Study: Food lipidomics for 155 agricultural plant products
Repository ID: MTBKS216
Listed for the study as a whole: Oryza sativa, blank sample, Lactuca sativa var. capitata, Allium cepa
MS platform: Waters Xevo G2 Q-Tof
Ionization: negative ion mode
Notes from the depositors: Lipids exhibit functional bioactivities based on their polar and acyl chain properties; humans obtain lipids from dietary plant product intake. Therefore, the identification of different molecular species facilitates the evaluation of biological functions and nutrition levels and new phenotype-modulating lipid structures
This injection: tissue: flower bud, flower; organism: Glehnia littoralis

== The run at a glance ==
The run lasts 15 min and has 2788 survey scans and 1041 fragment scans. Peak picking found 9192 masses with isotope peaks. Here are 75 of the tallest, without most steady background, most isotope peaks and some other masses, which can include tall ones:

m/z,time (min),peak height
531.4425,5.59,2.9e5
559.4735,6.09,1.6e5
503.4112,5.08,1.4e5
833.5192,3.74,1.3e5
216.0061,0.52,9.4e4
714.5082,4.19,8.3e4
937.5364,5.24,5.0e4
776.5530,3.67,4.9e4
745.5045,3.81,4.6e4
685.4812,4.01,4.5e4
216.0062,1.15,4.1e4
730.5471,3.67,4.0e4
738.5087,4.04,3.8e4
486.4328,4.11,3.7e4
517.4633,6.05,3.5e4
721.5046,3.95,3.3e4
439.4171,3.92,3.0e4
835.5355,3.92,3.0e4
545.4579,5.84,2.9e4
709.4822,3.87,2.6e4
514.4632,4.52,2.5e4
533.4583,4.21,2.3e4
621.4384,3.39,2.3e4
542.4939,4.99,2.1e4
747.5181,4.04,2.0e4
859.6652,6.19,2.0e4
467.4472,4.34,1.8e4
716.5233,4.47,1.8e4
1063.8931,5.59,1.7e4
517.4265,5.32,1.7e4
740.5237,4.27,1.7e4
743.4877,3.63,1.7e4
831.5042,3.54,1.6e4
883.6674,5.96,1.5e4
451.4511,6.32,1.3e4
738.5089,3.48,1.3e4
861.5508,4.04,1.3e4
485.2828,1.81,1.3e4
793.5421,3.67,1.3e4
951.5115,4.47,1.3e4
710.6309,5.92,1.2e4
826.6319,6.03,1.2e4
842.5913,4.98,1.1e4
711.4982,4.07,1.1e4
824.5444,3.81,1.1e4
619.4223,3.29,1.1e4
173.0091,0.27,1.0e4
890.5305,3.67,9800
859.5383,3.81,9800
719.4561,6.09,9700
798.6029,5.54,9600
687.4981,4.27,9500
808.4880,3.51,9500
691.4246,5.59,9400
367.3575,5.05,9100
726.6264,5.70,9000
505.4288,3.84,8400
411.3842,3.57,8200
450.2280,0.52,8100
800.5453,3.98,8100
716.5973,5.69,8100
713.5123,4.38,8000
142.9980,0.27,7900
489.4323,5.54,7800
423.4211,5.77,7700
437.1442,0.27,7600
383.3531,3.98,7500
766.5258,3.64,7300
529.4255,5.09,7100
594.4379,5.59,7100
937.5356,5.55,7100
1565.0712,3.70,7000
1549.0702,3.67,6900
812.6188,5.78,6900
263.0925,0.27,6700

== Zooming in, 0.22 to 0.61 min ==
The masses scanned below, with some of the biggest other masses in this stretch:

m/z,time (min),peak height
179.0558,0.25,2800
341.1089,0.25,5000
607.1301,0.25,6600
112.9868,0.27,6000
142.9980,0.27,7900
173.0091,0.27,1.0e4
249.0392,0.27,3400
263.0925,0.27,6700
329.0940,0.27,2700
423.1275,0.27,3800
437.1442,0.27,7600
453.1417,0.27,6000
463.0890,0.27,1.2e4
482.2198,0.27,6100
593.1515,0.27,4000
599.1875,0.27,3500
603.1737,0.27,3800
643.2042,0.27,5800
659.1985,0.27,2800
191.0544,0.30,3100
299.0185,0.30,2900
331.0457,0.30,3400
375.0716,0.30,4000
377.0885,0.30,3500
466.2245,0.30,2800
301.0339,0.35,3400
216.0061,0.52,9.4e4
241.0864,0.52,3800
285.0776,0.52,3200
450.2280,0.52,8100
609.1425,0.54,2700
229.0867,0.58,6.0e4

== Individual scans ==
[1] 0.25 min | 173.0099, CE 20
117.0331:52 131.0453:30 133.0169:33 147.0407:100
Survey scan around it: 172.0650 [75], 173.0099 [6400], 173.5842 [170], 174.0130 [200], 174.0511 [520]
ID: Best ion formula, uncertain: C6H5O6-. A better scan would help confirm this. Some main peaks are unassigned, so the spectrum may be mixed.

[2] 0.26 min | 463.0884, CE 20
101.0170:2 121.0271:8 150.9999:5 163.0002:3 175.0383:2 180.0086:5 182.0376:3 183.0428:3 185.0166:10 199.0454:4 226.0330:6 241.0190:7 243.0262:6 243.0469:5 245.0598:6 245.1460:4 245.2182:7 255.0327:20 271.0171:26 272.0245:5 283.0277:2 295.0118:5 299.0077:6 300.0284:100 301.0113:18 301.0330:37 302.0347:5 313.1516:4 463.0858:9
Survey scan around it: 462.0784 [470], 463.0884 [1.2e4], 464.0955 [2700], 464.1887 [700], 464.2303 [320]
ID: [M-H]- of C21H20O12; a weak lead is Hyperoside, O=c1c(OC2OC(CO)C(O)C(O)C2O)c(-c2ccc(O)c(O)c2)oc2cc(O)cc(O)c12 or something close to it. Likely class: Flavonoids.
Peaks: 463.0858 precursor; 300.0284 C15H8O7-•; 245.0598 C17H9O2-; 241.0190 C6H9O10-; 199.0454 C5H11O8-
Structure candidates for C21H20O12 [M-H]-, most likely first: Hyperoside, O=c1c(OC2OC(CO)C(O)C(O)C2O)c(-c2ccc(O)c(O)c2)oc2cc(O)cc(O)c12: 0.17; O=c1c(OC2C(O)OC(CO)C(O)C2O)c(-c2ccc(O)c(O)c2)oc2cc(O)cc(O)c12: 0.08; Isoquercetrin, O=c1c(OCC2OC(O)C(O)C(O)C2O)c(-c2ccc(O)c(O)c2)oc2cc(O)cc(O)c12: 0.03; O=c1c(OC2C(O)C(O)OC(CO)C2O)c(-c2ccc(O)c(O)c2)oc2cc(O)cc(O)c12: 0.03; other: 0.69

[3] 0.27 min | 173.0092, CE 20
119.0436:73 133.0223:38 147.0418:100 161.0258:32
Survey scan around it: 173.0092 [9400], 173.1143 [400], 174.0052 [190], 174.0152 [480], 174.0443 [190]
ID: Best ion formula, uncertain: C6H5O6-. Some main peaks are unassigned, so the spectrum may be mixed.

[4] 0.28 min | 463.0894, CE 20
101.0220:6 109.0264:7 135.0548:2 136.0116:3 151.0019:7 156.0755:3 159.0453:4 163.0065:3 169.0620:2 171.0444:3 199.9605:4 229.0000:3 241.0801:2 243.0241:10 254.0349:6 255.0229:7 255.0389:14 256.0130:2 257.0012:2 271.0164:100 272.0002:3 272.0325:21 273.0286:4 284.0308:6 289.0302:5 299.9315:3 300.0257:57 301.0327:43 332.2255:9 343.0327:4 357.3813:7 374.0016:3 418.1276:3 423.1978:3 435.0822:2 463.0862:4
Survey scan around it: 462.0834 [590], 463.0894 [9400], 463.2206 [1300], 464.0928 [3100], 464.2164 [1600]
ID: Ion formula C21H19O12-; adduct and structure open.

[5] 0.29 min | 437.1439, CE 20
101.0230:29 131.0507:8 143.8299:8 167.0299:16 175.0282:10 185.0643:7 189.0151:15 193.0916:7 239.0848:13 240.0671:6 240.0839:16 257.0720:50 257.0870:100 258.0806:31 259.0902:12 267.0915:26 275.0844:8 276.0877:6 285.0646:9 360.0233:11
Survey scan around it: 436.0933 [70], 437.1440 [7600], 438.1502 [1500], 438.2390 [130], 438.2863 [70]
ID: Tentative formulas, best first: C15H26N4O9P- 0.16.

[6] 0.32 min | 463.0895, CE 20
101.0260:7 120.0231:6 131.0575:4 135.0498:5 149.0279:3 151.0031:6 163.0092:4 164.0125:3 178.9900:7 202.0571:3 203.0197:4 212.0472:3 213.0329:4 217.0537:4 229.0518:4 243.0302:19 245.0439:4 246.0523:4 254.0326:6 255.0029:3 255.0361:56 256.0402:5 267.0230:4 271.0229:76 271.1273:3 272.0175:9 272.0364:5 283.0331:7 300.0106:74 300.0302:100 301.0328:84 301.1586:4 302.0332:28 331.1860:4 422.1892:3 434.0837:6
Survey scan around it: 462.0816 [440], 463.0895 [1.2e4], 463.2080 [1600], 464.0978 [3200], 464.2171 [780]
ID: Ion formula C21H19O12-; adduct and structure open. Likely class: Flavonoids.
Peaks: 301.0328 C15H9O7-; 300.0106 C11H8O10-•; 255.0361 C7H11O10-; 243.0302 C13H7O5-; 203.0197 C7H7O7-

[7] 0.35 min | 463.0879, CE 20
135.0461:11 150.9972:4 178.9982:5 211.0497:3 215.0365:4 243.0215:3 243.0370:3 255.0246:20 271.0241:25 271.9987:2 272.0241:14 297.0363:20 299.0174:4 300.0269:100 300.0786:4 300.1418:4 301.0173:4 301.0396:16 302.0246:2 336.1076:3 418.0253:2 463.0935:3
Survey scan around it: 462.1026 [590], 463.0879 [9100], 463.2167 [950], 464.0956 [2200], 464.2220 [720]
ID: [M-H]- of C21H20O12; a weak lead is Hyperoside, O=c1c(OC2OC(CO)C(O)C(O)C2O)c(-c2ccc(O)c(O)c2)oc2cc(O)cc(O)c12 or something close to it. Likely class: Flavonoids.
Peaks: 300.0269 C15H8O7-•; 135.0461 C8H7O2-
Structure candidates for C21H20O12 [M-H]-, most likely first: Hyperoside, O=c1c(OC2OC(CO)C(O)C(O)C2O)c(-c2ccc(O)c(O)c2)oc2cc(O)cc(O)c12: 0.38; Isoquercetrin, O=c1c(OCC2OC(O)C(O)C(O)C2O)c(-c2ccc(O)c(O)c2)oc2cc(O)cc(O)c12: 0.04; O=c1c(OC2C(O)OC(CO)C(O)C2O)c(-c2ccc(O)c(O)c2)oc2cc(O)cc(O)c12: 0.03; other: 0.55

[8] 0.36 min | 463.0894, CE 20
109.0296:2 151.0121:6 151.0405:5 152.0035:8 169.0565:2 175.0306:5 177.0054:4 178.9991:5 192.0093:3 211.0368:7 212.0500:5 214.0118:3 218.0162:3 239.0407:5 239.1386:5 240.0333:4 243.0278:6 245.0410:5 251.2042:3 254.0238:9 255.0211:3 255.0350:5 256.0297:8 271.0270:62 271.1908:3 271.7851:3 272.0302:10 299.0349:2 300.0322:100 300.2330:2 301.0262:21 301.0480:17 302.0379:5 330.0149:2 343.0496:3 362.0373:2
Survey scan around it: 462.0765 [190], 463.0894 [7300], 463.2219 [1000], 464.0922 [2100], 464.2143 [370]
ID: Ion formula C21H19O12-; adduct and structure open. A better scan would help confirm this.

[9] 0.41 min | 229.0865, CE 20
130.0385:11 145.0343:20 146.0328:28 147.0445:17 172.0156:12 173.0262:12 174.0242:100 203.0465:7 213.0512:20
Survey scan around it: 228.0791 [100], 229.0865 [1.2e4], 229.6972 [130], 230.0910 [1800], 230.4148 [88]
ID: Ion formula C14H13O3-; adduct and structure open. Some main peaks are unassigned, so the spectrum may be mixed.

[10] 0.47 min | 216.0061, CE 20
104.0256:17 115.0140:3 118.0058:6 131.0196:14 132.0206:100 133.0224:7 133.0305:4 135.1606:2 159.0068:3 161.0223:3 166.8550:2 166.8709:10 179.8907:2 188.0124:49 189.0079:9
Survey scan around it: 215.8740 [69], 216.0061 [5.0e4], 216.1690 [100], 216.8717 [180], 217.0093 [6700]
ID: Tentative formulas, best first: C8H7ClNO4- 0.20.

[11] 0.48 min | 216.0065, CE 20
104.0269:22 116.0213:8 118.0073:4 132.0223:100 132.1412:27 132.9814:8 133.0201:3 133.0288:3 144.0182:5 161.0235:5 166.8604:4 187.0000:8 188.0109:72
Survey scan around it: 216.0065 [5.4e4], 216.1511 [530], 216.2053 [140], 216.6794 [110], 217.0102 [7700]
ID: Precursor loses CO to 188.0109. Tentative formulas, best first: C7H7NO5P- 0.96. If right, neutral C7H8NO5P, [M-H]-.

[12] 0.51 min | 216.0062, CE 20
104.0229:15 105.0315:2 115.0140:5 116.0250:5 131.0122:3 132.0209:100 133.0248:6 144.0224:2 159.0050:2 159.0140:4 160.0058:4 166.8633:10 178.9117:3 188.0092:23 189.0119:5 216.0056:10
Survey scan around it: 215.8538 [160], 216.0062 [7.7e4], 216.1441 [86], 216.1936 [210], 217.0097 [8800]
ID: Tentative formulas, best first: C7H7NO5P- 0.70. If right, neutral C7H8NO5P, [M-H]-.

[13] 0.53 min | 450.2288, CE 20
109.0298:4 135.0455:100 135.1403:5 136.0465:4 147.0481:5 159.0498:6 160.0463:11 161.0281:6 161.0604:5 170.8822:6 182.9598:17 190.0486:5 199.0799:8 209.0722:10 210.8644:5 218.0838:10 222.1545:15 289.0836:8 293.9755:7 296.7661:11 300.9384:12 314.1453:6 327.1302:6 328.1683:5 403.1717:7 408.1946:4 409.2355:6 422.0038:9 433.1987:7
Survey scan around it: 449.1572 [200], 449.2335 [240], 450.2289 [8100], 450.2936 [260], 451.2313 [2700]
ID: Best ion formula, uncertain: C27H32NO5-.
Peaks: 433.1987 C27H29O5- (loss of NH3); 161.0604 C10H9O2-; 135.0455 C8H7O2-; 109.0298 C6H5O2-
Structure candidates for C26H31NO3 [M+HCOO]-, most likely first: CC(C=CC1=C(C)C(=O)CCC1(C)C)=CC=CC(C)=CC(=O)Nc1ccc(O)cc1: 0.10; other: 0.90

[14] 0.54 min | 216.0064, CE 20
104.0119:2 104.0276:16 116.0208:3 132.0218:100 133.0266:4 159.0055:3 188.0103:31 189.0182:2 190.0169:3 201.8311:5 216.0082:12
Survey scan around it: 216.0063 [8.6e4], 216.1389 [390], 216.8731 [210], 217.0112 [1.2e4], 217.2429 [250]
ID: Precursor loses CO to 188.0103. Tentative formulas, best first: C7H7NO5P- 0.96. If right, neutral C7H8NO5P, [M-H]-.

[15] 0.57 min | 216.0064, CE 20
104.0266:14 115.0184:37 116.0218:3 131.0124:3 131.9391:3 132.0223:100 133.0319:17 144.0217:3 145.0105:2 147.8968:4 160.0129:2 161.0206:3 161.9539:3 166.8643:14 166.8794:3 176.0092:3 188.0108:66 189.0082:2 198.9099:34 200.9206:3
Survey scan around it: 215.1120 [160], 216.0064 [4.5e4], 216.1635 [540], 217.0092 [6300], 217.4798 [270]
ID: Precursor loses CO to 188.0108. Tentative formulas, best first: C7H7NO5P- 0.73; C8H7ClNO4- 0.27. If right, neutral C7H8NO5P, [M-H]-.

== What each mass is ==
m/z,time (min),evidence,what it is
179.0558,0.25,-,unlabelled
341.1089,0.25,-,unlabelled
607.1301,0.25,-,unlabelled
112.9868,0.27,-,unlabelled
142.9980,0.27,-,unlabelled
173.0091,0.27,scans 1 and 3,tentatively C6H5O6- (the spectrum may be mixed)
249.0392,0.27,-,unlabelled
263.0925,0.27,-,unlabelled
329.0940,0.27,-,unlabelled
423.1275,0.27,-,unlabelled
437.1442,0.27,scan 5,unlabelled
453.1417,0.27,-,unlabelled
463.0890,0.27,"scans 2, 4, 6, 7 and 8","tentatively Hyperoside or an isomer, C21H20O12 [M-H]-"
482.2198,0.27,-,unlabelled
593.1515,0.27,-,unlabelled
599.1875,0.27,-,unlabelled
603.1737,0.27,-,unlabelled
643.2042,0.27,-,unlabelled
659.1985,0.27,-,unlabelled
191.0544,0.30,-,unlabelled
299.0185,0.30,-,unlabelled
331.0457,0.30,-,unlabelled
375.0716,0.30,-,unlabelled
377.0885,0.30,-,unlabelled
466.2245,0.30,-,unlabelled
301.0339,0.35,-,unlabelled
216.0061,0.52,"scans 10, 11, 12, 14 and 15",unlabelled
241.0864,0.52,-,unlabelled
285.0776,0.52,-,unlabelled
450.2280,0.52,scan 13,tentatively C27H32NO5-
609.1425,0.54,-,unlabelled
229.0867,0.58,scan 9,probably C14H13O3- (the spectrum may be mixed)